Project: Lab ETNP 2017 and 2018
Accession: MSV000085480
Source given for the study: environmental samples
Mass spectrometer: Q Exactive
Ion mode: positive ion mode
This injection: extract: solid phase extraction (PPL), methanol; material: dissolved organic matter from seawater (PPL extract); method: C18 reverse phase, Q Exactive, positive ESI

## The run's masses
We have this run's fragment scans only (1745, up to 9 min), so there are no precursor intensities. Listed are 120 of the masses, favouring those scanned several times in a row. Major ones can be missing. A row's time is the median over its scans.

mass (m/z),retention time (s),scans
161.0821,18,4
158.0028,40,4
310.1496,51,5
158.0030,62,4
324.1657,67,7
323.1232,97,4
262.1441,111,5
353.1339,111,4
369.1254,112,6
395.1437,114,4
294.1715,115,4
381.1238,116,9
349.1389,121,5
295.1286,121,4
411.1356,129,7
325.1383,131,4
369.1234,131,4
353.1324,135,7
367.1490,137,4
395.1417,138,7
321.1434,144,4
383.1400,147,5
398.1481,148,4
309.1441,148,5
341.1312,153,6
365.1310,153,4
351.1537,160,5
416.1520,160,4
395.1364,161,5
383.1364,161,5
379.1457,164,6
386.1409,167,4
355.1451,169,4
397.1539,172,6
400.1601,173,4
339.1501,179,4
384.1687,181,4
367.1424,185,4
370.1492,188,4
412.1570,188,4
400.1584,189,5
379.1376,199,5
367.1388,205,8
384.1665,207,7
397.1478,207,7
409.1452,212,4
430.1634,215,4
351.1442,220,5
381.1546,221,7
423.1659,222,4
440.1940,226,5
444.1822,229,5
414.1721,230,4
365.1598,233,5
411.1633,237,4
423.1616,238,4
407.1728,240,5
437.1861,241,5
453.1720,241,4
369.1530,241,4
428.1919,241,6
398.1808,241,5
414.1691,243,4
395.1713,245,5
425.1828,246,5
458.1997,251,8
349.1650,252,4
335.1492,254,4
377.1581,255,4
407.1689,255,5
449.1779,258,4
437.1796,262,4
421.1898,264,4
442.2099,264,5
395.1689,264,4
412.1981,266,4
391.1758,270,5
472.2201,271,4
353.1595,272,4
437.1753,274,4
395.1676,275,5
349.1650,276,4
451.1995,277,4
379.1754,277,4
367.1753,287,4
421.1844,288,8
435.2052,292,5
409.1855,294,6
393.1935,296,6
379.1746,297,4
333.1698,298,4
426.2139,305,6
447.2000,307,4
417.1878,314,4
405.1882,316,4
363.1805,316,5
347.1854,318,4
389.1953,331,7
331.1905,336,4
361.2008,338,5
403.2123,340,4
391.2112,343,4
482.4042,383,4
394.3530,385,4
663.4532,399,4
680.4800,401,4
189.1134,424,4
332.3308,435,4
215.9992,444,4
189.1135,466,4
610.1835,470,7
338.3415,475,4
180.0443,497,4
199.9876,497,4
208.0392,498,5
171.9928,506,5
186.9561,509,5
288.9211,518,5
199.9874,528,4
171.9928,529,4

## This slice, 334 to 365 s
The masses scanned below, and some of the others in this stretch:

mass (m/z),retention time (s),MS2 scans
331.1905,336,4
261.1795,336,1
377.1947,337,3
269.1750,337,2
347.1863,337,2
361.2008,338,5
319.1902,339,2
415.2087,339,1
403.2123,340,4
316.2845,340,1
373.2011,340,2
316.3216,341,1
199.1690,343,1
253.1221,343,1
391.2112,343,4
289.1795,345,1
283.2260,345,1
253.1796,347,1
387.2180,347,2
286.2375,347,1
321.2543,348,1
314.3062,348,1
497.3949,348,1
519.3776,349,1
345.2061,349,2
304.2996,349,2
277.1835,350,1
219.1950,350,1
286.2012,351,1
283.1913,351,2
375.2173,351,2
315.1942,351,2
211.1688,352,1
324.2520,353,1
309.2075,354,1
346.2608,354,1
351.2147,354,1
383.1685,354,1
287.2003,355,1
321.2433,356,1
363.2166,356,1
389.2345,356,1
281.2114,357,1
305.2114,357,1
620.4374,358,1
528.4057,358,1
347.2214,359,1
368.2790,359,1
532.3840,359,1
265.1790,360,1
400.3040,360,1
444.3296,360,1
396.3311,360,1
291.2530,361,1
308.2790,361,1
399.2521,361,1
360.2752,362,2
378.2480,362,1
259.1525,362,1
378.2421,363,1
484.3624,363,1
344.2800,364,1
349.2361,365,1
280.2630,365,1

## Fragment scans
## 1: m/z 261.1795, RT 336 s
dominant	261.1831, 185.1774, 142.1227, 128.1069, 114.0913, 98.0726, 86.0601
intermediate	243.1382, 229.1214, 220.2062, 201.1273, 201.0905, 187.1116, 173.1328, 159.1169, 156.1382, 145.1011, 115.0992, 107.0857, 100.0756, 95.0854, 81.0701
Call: Likely formula C12H24N2O4 ([M+H]+, ion C12H25N2O4+). Estimated probability 0.88.
Fragment ions: 81.0701 C6H9+ loss of C6H16N2O4; 86.0601 C4H8NO+ loss of C8H17NO3; 95.0854 C7H11+ loss of C5H14N2O4; 100.0756 C5H10NO+ loss of C7H15NO3; 107.0857 C8H11+; 114.0913 C6H12NO+ loss of C6H13NO3; 128.1069 C7H14NO+ loss of C5H11NO3; 142.1227 C8H16NO+ loss of C4H9NO3; 145.1011 C11H13+; 156.1382 C9H18NO+ loss of C3H7NO3; 261.1831 C12H25N2O4+ precursor

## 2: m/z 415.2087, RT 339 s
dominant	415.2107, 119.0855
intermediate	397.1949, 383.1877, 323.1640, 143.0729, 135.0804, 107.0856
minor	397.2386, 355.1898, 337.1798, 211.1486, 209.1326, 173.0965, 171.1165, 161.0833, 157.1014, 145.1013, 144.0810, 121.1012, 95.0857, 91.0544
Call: Likely formula C22H32O6 ([M+Na]+, ion C22H32NaO6+). Estimated probability 0.93.
Fragment ions: 91.0544 C7H7+; 95.0857 C7H11+; 107.0856 C8H11+; 119.0855 C9H11+; 135.0804 C9H11O+; 157.1014 C12H13+; 209.1326 C16H17+; 211.1486 C16H19+; 323.1640 C21H23O3+; 337.1798 C22H25O3+; 355.1898 C22H27O4+; 415.2107 C22H32NaO6+ precursor

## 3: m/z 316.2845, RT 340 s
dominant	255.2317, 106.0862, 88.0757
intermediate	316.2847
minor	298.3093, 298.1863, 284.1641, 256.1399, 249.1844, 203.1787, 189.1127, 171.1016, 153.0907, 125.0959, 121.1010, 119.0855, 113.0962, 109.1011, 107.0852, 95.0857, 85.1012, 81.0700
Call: [M+H]+ of C18H37NO3; probably N,N-bis(2-hydroxyethyl)tetradecanamide, CCCCCCCCCCCCCC(=O)N(CCO)CCO or a near isomer. Estimated probability 0.71. Likely class: Fatty Acyls.
Fragment ions: 85.1012 C6H13+; 88.0757 C4H10NO+; 106.0862 C4H12NO2+; 203.1787 C15H23+; 255.2317 C16H31O2+ loss of C2H7NO; 316.2847 C18H38NO3+ precursor

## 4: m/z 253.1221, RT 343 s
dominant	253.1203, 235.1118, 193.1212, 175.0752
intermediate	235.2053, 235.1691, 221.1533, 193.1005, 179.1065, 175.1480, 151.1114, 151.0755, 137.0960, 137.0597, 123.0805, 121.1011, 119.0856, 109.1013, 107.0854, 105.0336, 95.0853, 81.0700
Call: Precursor loses H2O to 235.1118, C2H4O2 to 193.1005, C6H6 to 175.0752. Small ions: 121.1011 C9H13+, 119.0856 C9H11+, 107.0854 C8H11+, 95.0853 C7H11+, 81.0700 C6H9+. No confident formula. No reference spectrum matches.

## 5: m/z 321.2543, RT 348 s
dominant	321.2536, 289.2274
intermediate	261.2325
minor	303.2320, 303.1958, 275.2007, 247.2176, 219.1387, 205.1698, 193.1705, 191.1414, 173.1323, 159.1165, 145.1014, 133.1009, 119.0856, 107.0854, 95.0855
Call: Likely formula C19H32N2O2 ([M+H]+, ion C19H33N2O2+). Estimated probability 0.96.
Fragment ions: 261.2325 C17H29N2+ loss of C2H4O2; 289.2274 C18H29N2O+ loss of CH4O; 321.2536 C19H33N2O2+ precursor

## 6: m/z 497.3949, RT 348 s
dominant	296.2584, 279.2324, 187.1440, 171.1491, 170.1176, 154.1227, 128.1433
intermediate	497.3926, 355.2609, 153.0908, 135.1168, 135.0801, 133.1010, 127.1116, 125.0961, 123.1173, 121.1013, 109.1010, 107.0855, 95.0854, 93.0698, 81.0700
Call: Ion formula C28H53N2O5+; adduct and structure open. Estimated probability 0.92.
Fragment ions: 81.0700 C6H9+; 93.0698 C7H9+; 95.0854 C7H11+; 107.0855 C8H11+; 109.1010 C8H13+; 121.1013 C9H13+; 123.1173 C9H15+; 125.0961 C8H13O+; 127.1116 C8H15O+; 128.1433 C8H18N+; 133.1010 C10H13+; 135.0801 C9H11O+; 135.1168 C10H15+; 153.0908 C9H13O2+; 154.1227 C9H16NO+; 170.1176 C9H16NO2+; 171.1491 C9H19N2O+; 187.1440 C9H19N2O2+; 279.2324 C18H31O2+; 296.2584 C18H34NO2+; 497.3926 C28H53N2O5+ precursor

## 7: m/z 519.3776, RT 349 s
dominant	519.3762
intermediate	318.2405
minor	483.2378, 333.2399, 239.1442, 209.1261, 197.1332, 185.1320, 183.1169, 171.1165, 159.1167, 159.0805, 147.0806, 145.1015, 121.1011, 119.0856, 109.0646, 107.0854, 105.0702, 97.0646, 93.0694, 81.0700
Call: Ion formula probably C28H52N2NaO5+. This ion alone may not settle the call. Estimated probability 0.90.
Fragment ions: 81.0700 C6H9+; 93.0694 C7H9+; 97.0646 C6H9O+; 105.0702 C8H9+; 107.0854 C8H11+; 109.0646 C7H9O+; 119.0856 C9H11+; 121.1011 C9H13+; 145.1015 C11H13+; 147.0806 C10H11O+; 159.0805 C11H11O+; 159.1167 C12H15+; 171.1165 C13H15+; 183.1169 C14H15+; 185.1320 C14H17+; 197.1332 C15H17+; 209.1261 C9H18N2NaO2+; 318.2405 C18H33NNaO2+; 519.3762 C28H52N2NaO5+ precursor

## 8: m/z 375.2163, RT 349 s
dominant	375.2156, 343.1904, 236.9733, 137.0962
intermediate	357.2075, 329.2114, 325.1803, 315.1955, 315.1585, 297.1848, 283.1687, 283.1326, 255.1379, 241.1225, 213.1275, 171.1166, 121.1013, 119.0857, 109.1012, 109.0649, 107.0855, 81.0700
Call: Ion formula C22H31O5+; adduct and structure open. Estimated probability 1.00.
Fragment ions: 81.0700 C6H9+; 107.0855 C8H11+; 109.0649 C7H9O+; 109.1012 C8H13+; 119.0857 C9H11+; 121.1013 C9H13+; 137.0962 C9H13O+; 171.1166 C13H15+; 213.1275 C15H17O+ loss of C7H14O4; 241.1225 C16H17O2+ loss of C6H14O3; 255.1379 C17H19O2+ loss of C5H12O3; 283.1687 C19H23O2+ loss of C3H8O3; 297.1848 C20H25O2+ loss of C2H6O3; 315.1585 C19H23O4+ loss of C3H8O; 315.1955 C20H27O3+ loss of C2H4O2; 325.1803 C21H25O3+; 329.2114 C21H29O3+ loss of CH2O2; 343.1904 C21H27O4+ loss of CH4O; 357.2075 C22H29O4+ loss of H2O; 375.2156 C22H31O5+ precursor

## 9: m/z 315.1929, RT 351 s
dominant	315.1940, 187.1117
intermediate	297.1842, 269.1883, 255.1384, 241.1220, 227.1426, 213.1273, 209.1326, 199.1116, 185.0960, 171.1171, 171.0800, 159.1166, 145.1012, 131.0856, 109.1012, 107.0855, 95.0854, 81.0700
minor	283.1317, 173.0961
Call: Precursor loses CH2O2 to 269.1883. Small ions: 159.1166 C12H15+, 145.1012 C11H13+, 131.0856 C10H11+, 109.1012 C8H13+, 107.0855 C8H11+, 95.0854 C7H11+, 81.0700 C6H9+. Candidate ion formulas, none certain: C18H28NaO3+, score 0.11. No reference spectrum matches.

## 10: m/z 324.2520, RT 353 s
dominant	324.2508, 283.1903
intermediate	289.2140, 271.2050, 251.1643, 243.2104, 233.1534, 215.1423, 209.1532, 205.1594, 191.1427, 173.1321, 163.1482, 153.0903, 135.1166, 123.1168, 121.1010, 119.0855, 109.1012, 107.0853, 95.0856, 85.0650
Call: Precursor loses H2O + NH3 to 289.2140. Small ions: 163.1482 C12H19+, 135.1166 C10H15+, 123.1168 C9H15+, 121.1010 C9H13+, 119.0855 C9H11+, 109.1012 C8H13+, 107.0853 C8H11+, 95.0856 C7H11+, 85.0650 C5H9O+. No confident formula. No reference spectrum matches.

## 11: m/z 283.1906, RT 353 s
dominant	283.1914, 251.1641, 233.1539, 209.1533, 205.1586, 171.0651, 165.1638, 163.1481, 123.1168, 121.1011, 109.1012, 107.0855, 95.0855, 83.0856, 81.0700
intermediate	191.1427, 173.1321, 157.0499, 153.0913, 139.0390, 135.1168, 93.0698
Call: Likely formula C16H26O4 ([M+H]+, ion C16H27O4+). Estimated probability 0.82.
Fragment ions: 81.0700 C6H9+; 83.0856 C6H11+; 93.0698 C7H9+ loss of C9H18O4; 95.0855 C7H11+ loss of C9H16O4; 107.0855 C8H11+ loss of C8H16O4; 109.1012 C8H13+ loss of C8H14O4; 121.1011 C9H13+ loss of C7H14O4; 123.1168 C9H15+ loss of C7H12O4; 135.1168 C10H15+ loss of C6H12O4; 139.0390 C7H7O3+ loss of C9H20O; 153.0913 C9H13O2+ loss of C7H14O2; 157.0499 C7H9O4+ loss of C9H18; 163.1481 C12H19+ loss of C4H8O4; 165.1638 C12H21+ loss of C4H6O4; 171.0651 C8H11O4+ loss of C8H16; 173.1321 C13H17+; 191.1427 C13H19O+ loss of C3H8O3; 205.1586 C14H21O+ loss of C2H6O3; 209.1533 C13H21O2+ loss of C3H6O2; 233.1539 C15H21O2+; 251.1641 C15H23O3+ loss of CH4O; 283.1914 C16H27O4+ precursor

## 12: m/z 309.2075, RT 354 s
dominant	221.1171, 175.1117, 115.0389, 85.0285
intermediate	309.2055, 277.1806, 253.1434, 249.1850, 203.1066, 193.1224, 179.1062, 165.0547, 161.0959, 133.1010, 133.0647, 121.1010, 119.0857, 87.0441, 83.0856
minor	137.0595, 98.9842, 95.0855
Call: Likely formula C18H28O4 ([M+H]+, ion C18H29O4+). Estimated probability 0.83.
Fragment ions: 83.0856 C6H11+; 85.0285 C4H5O2+; 87.0441 C4H7O2+; 95.0855 C7H11+; 115.0389 C5H7O3+ loss of C13H22O; 119.0857 C9H11+ loss of C9H18O4; 121.1010 C9H13+ loss of C9H16O4; 133.0647 C9H9O+ loss of C9H20O3; 133.1010 C10H13+ loss of C8H16O4; 137.0595 C8H9O2+ loss of C10H20O2; 161.0959 C11H13O+ loss of C7H16O3; 165.0547 C9H9O3+ loss of C9H20O; 175.1117 C12H15O+ loss of C6H14O3; 179.1062 C11H15O2+ loss of C7H14O2; 193.1224 C12H17O2+ loss of C6H12O2; 221.1171 C13H17O3+ loss of C5H12O; 249.1850 C16H25O2+ loss of C2H4O2; 253.1434 C14H21O4+ loss of C4H8; 277.1806 C17H25O3+ loss of CH4O; 309.2055 C18H29O4+ precursor

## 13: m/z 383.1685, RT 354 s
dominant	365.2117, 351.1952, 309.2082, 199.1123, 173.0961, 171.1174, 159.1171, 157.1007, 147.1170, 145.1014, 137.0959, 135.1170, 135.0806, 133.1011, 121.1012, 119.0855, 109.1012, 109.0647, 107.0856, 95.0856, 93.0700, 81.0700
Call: Ion formula probably C17H28NaO8+. This scan alone may not settle the call. Estimated probability 0.67.
Fragment ions: 81.0700 C6H9+; 93.0700 C7H9+; 95.0856 C7H11+; 107.0856 C8H11+; 109.0647 C7H9O+; 109.1012 C8H13+; 119.0855 C9H11+; 121.1012 C9H13+; 133.1011 C10H13+; 135.0806 C9H11O+; 135.1170 C10H15+; 137.0959 C9H13O+; 145.1014 C11H13+; 147.1170 C11H15+; 157.1007 C12H13+; 159.1171 C12H15+; 171.1174 C13H15+; 173.0961 C12H13O+; 199.1123 C14H15O+

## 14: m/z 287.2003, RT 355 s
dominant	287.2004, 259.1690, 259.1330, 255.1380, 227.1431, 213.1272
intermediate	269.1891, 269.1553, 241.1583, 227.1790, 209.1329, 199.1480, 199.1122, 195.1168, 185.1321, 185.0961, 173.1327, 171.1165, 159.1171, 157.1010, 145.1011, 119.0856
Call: Ion formula C19H27O2+; adduct and structure open. Estimated probability 1.00.
Fragment ions: 119.0856 C9H11+ loss of C10H16O2; 145.1011 C11H13+ loss of C8H14O2; 157.1010 C12H13+ loss of C7H14O2; 159.1171 C12H15+ loss of C7H12O2; 171.1165 C13H15+ loss of C6H12O2; 173.1327 C13H17+ loss of C6H10O2; 185.0961 C13H13O+ loss of C6H14O; 185.1321 C14H17+ loss of C5H10O2; 199.1122 C14H15O+ loss of C5H12O; 199.1480 C15H19+ loss of C4H8O2; 209.1329 C16H17+; 213.1272 C15H17O+ loss of C4H10O; 227.1431 C16H19O+ loss of C3H8O; 227.1790 C17H23+ loss of C2H4O2; 241.1583 C17H21O+ loss of C2H6O; 259.1690 C17H23O2+ loss of C2H4; 269.1891 C19H25O+ loss of H2O; 287.2004 C19H27O2+ precursor

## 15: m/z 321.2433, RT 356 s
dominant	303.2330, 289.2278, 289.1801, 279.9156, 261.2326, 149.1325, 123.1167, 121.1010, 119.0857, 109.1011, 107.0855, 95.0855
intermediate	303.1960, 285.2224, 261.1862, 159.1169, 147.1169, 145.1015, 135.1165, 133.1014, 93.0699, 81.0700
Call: Likely formula C20H32O3 ([M+H]+, ion C20H33O3+). Estimated probability 0.81. Likely class: Prenol lipids.
Fragment ions: 81.0700 C6H9+; 93.0699 C7H9+; 95.0855 C7H11+; 107.0855 C8H11+; 109.1011 C8H13+; 119.0857 C9H11+; 121.1010 C9H13+; 123.1167 C9H15+ loss of C11H18O3; 133.1014 C10H13+ loss of C10H20O3; 135.1165 C10H15+ loss of C10H18O3; 145.1015 C11H13+ loss of C9H20O3; 147.1169 C11H15+ loss of C9H18O3; 149.1325 C11H17+ loss of C9H16O3; 159.1169 C12H15+ loss of C8H18O3; 285.2224 C20H29O+ loss of 2 H2O; 303.2330 C20H31O2+ loss of H2O

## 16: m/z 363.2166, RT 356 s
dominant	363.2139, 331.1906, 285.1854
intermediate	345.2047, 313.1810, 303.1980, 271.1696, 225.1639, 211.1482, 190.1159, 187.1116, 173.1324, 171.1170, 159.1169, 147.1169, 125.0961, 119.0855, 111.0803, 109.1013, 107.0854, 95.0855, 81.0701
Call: Likely formula C21H30O5 ([M+H]+, ion C21H31O5+). Estimated probability 0.83.
Fragment ions: 81.0701 C6H9+; 95.0855 C7H11+; 107.0854 C8H11+; 109.1013 C8H13+; 111.0803 C7H11O+; 119.0855 C9H11+; 125.0961 C8H13O+; 147.1169 C11H15+; 159.1169 C12H15+; 171.1170 C13H15+ loss of C8H16O5; 173.1324 C13H17+ loss of C8H14O5; 187.1116 C13H15O+ loss of C8H16O4; 211.1482 C16H19+ loss of C5H12O5; 225.1639 C17H21+ loss of C4H10O5; 271.1696 C18H23O2+ loss of C3H8O3; 285.1854 C19H25O2+ loss of C2H6O3; 313.1810 C20H25O3+; 331.1906 C20H27O4+ loss of CH4O; 345.2047 C21H29O4+ loss of H2O; 363.2139 C21H31O5+ precursor
Structure candidates for C21H30O5 [M+H]+, most likely first: ludongnin G, COC1OCC2(C)CCCC3(COC(=O)C45CC(CCC43)C(C)C5=O)C12 0.26; C=C1CCC2C(C)(C(=O)O)CCCC2(C)C1CCC1=CC(OC)OC1=O 0.06; something else 0.68

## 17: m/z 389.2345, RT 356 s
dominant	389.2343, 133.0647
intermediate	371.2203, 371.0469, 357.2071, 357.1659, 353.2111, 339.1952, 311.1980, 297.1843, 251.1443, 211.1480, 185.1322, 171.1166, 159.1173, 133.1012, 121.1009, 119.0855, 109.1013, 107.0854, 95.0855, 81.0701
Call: Small ions: 171.1166 C13H15+, 159.1173 C12H15+, 133.1012 C10H13+, 121.1009 C9H13+, 119.0855 C9H11+, 109.1013 C8H13+, 107.0854 C8H11+, 95.0855 C7H11+, 81.0701 C6H9+. No confident formula. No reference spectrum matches.

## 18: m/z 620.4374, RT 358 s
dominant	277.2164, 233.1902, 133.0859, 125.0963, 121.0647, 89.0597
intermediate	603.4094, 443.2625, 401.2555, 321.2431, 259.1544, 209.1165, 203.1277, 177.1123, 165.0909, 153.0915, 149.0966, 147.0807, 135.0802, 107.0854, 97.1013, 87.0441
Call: [M+NH4]+ of C32H58O10; a weak lead is CCCCCCCCc1ccc(OCCOCCOCCOCCOCCOCCOCCOCCOCCO)cc1 or something close to it. Estimated probability 0.51.
Fragment ions: 87.0441 C4H7O2+; 89.0597 C4H9O2+; 97.1013 C7H13+; 107.0854 C8H11+; 121.0647 C8H9O+; 125.0963 C8H13O+; 133.0859 C6H13O3+; 135.0802 C9H11O+; 147.0807 C10H11O+; 149.0966 C10H13O+; 153.0915 C9H13O2+; 165.0909 C10H13O2+; 177.1123 C8H17O4+; 203.1277 C10H19O4+; 209.1165 C12H17O3+; 233.1902 C16H25O+; 259.1544 C13H23O5+; 277.2164 C18H29O2+; 321.2431 C20H33O3+; 603.4094 C32H59O10+ loss of NH3
Structure candidates for C32H58O10 [M+NH4]+, most likely first: CCCCCCCCc1ccc(OCCOCCOCCOCCOCCOCCOCCOCCOCCO)cc1 0.18; Igepal CA, CC(C)(C)CC(C)(C)c1ccc(OCCOCCOCCOCCOCCOCCOCCOCCOCCO)cc1 0.17; something else 0.65

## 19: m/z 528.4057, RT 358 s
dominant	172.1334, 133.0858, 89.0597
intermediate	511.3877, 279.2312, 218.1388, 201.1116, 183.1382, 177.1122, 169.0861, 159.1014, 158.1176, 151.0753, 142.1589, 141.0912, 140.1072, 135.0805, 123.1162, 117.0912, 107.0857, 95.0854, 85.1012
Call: Small ions: 172.1334 C9H18NO2+, 159.1014 C8H15O3+, 158.1176 C8H16NO2+, 142.1589 C9H20N+, 141.0912 C8H13O2+, 140.1072 C8H14NO+, 135.0805 C9H11O+, 133.0858 C6H13O3+, 123.1162 C9H15+, 117.0912 C6H13O2+, 107.0857 C8H11+, 95.0854 C7H11+, 89.0597 C4H9O2+, 85.1012 C6H13+. Possible markers: 133.0858 (polyethylene glycol unit), 89.0597 (polyethylene glycol unit). No confident formula. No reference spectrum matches.

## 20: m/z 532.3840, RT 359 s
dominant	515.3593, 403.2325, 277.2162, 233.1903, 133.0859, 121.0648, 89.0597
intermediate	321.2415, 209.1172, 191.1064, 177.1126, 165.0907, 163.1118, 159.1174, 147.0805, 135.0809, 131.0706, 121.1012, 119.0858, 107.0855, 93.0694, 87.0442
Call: [M+NH4]+ of C28H50O8, probably CC(C)(C)CC(C)(C)c1ccc(OCCOCCOCCOCCOCCOCCOCCO)cc1. Estimated probability 0.76. Likely class: Benzene and substituted derivatives.
Fragment ions: 87.0442 C4H7O2+; 93.0694 C7H9+; 107.0855 C8H11+; 119.0858 C9H11+; 121.0648 C8H9O+; 121.1012 C9H13+; 131.0706 C6H11O3+; 135.0809 C9H11O+; 147.0805 C10H11O+; 159.1174 C12H15+; 163.1118 C11H15O+; 165.0907 C10H13O2+; 191.1064 C12H15O2+; 209.1172 C12H17O3+; 233.1903 C16H25O+; 277.2162 C18H29O2+; 403.2325 C20H35O8+ loss of C8H19N; 515.3593 C28H51O8+ loss of NH3
Structure candidates for C28H50O8 [M+NH4]+, most likely first: CC(C)(C)CC(C)(C)c1ccc(OCCOCCOCCOCCOCCOCCOCCO)cc1 0.76; something else 0.24

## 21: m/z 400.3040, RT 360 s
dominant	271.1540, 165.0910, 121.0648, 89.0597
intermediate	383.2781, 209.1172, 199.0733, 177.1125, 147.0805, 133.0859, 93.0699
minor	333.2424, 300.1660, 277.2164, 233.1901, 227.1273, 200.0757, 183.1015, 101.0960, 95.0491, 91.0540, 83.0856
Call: [M+NH4]+ of C22H38O5, probably Triton X-45(n=4), CC(C)(C)CC(C)(C)c1ccc(OCCOCCOCCOCCO)cc1. Estimated probability 0.78.
Fragment ions: 93.0699 C7H9+; 121.0648 C8H9O+; 147.0805 C10H11O+; 165.0910 C10H13O2+; 209.1172 C12H17O3+; 271.1540 C14H23O5+ loss of C8H19N; 383.2781 C22H39O5+ loss of NH3
Structure candidates for C22H38O5 [M+NH4]+, most likely first: Triton X-45(n=4), CC(C)(C)CC(C)(C)c1ccc(OCCOCCOCCOCCO)cc1 0.78; something else 0.22

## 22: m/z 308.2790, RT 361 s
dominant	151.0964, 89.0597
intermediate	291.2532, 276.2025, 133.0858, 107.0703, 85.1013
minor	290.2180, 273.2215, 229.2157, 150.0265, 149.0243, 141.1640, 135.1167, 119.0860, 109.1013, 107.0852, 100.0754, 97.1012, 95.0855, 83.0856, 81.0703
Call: [M+NH4]+ of C16H34O4; a weak lead is 2-[2-(2-decoxyethoxy)ethoxy]ethanol, CCCCCCCCCCOCCOCCOCCO or something close to it. Estimated probability 0.55. Likely class: Organooxygen compounds.
Fragment ions: 83.0856 C6H11+; 85.1013 C6H13+; 95.0855 C7H11+; 107.0703 C4H11O3+; 151.0964 C6H15O4+ loss of C10H23N; 291.2532 C16H35O4+ loss of NH3

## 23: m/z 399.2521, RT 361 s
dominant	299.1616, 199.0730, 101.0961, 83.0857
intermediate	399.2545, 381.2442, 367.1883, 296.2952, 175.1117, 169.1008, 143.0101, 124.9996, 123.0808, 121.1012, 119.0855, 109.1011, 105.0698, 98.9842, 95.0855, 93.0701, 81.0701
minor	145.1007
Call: [M+H]+ of C18H39O7P, probably Tri(butoxyethyl)phosphate, CCCCOCCOP(=O)(OCCOCCCC)OCCOCCCC. Estimated probability 0.88. Likely class: Organic phosphoric acids and derivatives.
Fragment ions: 81.0701 C6H9+; 83.0857 C6H11+; 93.0701 C7H9+; 95.0855 C7H11+; 98.9842 H4O4P+; 101.0961 C6H13O+; 105.0698 C8H9+; 109.1011 C8H13+; 119.0855 C9H11+; 121.1012 C9H13+; 123.0808 C8H11O+; 124.9996 C2H6O4P+; 143.0101 C2H8O5P+; 145.1007 C11H13+; 169.1008 C13H13+; 175.1117 C12H15O+; 199.0730 C6H16O5P+; 299.1616 C12H28O6P+ loss of C6H12O; 399.2545 C18H40O7P+ precursor
Structure candidates for C18H39O7P [M+H]+, most likely first: Tri(butoxyethyl)phosphate, CCCCOCCOP(=O)(OCCOCCCC)OCCOCCCC 0.88; something else 0.12

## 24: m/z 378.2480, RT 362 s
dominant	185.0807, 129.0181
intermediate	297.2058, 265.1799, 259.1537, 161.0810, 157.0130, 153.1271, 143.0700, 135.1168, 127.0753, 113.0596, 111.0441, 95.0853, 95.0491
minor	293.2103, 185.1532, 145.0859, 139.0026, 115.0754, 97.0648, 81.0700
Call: [M+NH4]+ of C18H32O7; best candidate, uncertain: Tributyl citrate, CCCCOC(=O)CC(O)(CC(=O)OCCCC)C(=O)OCCCC. Estimated probability 0.58. Likely class: Carboxylic acids and derivatives.
Fragment ions: 95.0491 C6H7O+; 95.0853 C7H11+; 111.0441 C6H7O2+; 113.0596 C6H9O2+; 127.0753 C7H11O2+; 129.0181 C5H5O4+; 135.1168 C10H15+; 143.0700 C7H11O3+; 145.0859 C7H13O3+; 153.1271 C10H17O+; 157.0130 C6H5O5+; 161.0810 C7H13O4+; 185.0807 C9H13O4+; 185.1532 C11H21O2+ loss of C7H15NO5; 259.1537 C13H23O5+ loss of C5H13NO2; 265.1799 C16H25O3+; 297.2058 C17H29O4+
Structure candidates for C18H32O7 [M+NH4]+, most likely first: Tributyl citrate, CCCCOC(=O)CC(O)(CC(=O)OCCCC)C(=O)OCCCC 0.58; tris(2-methylpropyl) 2-hydroxypropane-1,2,3-tricarboxylate, CC(C)COC(=O)CC(O)(CC(=O)OCC(C)C)C(=O)OCC(C)C 0.10; CCCCOC(=O)CC(O)(CC(=O)OCC(C)C)C(=O)OCC(C)C 0.04; something else 0.28

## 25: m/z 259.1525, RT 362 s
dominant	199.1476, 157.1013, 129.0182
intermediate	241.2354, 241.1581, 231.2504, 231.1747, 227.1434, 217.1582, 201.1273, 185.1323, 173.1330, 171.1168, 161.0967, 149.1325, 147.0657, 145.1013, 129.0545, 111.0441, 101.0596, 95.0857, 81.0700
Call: Likely formula C13H22O5 ([M+H]+, ion C13H23O5+). Estimated probability 0.70.
Fragment ions: 81.0700 C6H9+ loss of C7H14O5; 95.0857 C7H11+ loss of C6H12O5; 101.0596 C5H9O2+ loss of C8H14O3; 111.0441 C6H7O2+ loss of C7H16O3; 129.0182 C5H5O4+ loss of C8H18O; 129.0545 C6H9O3+ loss of C7H14O2; 145.1013 C11H13+; 147.0657 C6H11O4+ loss of C7H12O; 149.1325 C11H17+ loss of C2H6O5; 157.1013 C12H13+; 161.0967 C11H13O+

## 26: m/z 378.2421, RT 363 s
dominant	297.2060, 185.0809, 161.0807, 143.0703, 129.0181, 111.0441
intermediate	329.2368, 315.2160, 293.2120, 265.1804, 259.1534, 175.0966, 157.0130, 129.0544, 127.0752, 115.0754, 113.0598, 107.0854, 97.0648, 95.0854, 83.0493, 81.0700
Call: Small ions: 143.0703 C7H11O3+, 129.0544 C6H9O3+, 127.0752 C7H11O2+, 115.0754 C6H11O2+, 113.0598 C6H9O2+, 111.0441 C6H7O2+, 107.0854 C8H11+, 97.0648 C6H9O+, 95.0854 C7H11+, 83.0493 C5H7O+, 81.0700 C6H9+. Candidate ion formulas, none certain: C17H36N3O4S+, score 0.42. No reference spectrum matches.

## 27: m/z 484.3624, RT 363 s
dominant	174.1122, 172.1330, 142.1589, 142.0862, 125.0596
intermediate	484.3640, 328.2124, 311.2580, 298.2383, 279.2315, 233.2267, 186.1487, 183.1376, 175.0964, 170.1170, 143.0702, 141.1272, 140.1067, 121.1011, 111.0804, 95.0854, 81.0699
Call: Likely formula C27H49NO6 ([M+H]+, ion C27H50NO6+). Estimated probability 0.85.
Fragment ions: 81.0699 C6H9+; 95.0854 C7H11+; 111.0804 C7H11O+; 121.1011 C9H13+; 125.0596 C7H9O2+; 140.1067 C8H14NO+; 141.1272 C9H17O+; 142.0862 C7H12NO2+; 142.1589 C9H20N+; 143.0702 C7H11O3+; 170.1170 C9H16NO2+; 172.1330 C9H18NO2+; 174.1122 C8H16NO3+; 175.0964 C8H15O4+; 183.1376 C11H19O2+; 186.1487 C10H20NO2+; 233.2267 C17H29+; 279.2315 C18H31O2+; 298.2383 C17H32NO3+ loss of C10H18O3; 311.2580 C19H35O3+ loss of C8H15NO3; 328.2124 C17H30NO5+ loss of C10H20O; 484.3640 C27H50NO6+ precursor

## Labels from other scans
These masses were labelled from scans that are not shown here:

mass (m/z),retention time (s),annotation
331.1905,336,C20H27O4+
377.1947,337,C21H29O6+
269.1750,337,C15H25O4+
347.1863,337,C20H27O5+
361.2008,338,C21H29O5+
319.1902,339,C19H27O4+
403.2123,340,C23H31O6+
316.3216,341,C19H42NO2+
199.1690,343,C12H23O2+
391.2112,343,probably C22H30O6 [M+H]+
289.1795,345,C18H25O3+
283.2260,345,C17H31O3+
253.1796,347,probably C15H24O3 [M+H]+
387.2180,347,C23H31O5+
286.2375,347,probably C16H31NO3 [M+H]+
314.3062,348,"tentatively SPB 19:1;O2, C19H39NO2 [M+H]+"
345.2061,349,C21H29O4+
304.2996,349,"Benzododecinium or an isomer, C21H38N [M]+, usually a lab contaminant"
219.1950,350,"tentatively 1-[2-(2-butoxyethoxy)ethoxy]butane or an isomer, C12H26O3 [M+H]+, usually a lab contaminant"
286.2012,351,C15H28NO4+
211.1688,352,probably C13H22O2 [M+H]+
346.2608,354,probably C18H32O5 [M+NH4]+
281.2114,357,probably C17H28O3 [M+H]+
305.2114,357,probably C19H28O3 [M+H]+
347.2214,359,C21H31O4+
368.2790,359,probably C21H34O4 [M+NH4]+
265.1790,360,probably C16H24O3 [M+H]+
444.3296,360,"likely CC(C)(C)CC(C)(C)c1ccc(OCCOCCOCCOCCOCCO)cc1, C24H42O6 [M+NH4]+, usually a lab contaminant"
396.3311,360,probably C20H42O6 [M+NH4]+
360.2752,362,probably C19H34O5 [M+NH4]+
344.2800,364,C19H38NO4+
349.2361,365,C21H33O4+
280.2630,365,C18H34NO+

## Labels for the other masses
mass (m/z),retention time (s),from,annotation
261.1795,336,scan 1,probably C12H24N2O4 [M+H]+
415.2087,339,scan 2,probably C22H32O6 [M+Na]+
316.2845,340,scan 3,"likely N,N-bis(2-hydroxyethyl)tetradecanamide or an isomer, C18H37NO3 [M+H]+, usually a lab contaminant"
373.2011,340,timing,probably [M+H-H2O]+ of the molecule that gives 391.2112 (C22H30O6)
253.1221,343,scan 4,unassigned
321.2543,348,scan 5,probably C19H32N2O2 [M+H]+
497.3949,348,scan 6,C28H53N2O5+
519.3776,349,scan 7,tentatively C28H52N2NaO5+
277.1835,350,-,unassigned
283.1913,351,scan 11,probably C16H26O4 [M+H]+
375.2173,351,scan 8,C22H31O5+
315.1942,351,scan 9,unassigned
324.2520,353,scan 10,unassigned
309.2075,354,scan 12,probably C18H28O4 [M+H]+
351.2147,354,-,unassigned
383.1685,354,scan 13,tentatively C17H28NaO8+
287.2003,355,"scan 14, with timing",probably [M+H-H2O]+ of the molecule that gives 305.2114 (C19H28O3)
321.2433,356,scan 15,probably C20H32O3 [M+H]+
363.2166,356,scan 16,probably C21H30O5 [M+H]+
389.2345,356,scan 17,unassigned
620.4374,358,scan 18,"tentatively CCCCCCCCc1ccc(OCCOCCOCCOCCOCCOCCOCCOCCOCCO)cc1 or an isomer, C32H58O10 [M+NH4]+, usually a lab contaminant"
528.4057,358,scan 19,unassigned
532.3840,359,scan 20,"likely CC(C)(C)CC(C)(C)c1ccc(OCCOCCOCCOCCOCCOCCOCCO)cc1, C28H50O8 [M+NH4]+, usually a lab contaminant"
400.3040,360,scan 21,"likely Triton X-45(n=4), C22H38O5 [M+NH4]+, usually a lab contaminant"
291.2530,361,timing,"probably [M+H]+ of the molecule that gives 308.2790 (tentatively 2-[2-(2-decoxyethoxy)ethoxy]ethanol or an isomer), usually a lab contaminant"
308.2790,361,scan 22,"tentatively 2-[2-(2-decoxyethoxy)ethoxy]ethanol or an isomer, C16H34O4 [M+NH4]+, usually a lab contaminant"
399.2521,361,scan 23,"likely Tri(butoxyethyl)phosphate, C18H39O7P [M+H]+, usually a lab contaminant"
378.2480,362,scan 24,"tentatively Tributyl citrate, C18H32O7 [M+NH4]+, usually a lab contaminant"
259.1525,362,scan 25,probably C13H22O5 [M+H]+
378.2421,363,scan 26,unassigned
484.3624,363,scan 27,probably C27H49NO6 [M+H]+

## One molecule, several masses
- At 343 s, 2 masses probably come from one molecule, C22H30O6: 391.2112 [M+H]+ and 373.2011 [M+H-H2O]+.
- At 357 s, 2 masses probably come from one molecule, C19H28O3: 305.2114 [M+H]+ and 287.2003 [M+H-H2O]+.
- At 361 s, 2 masses probably come from one molecule, tentatively 2-[2-(2-decoxyethoxy)ethoxy]ethanol or an isomer (C16H34O4), usually a lab contaminant: 308.2790 [M+NH4]+ and 291.2530 [M+H]+.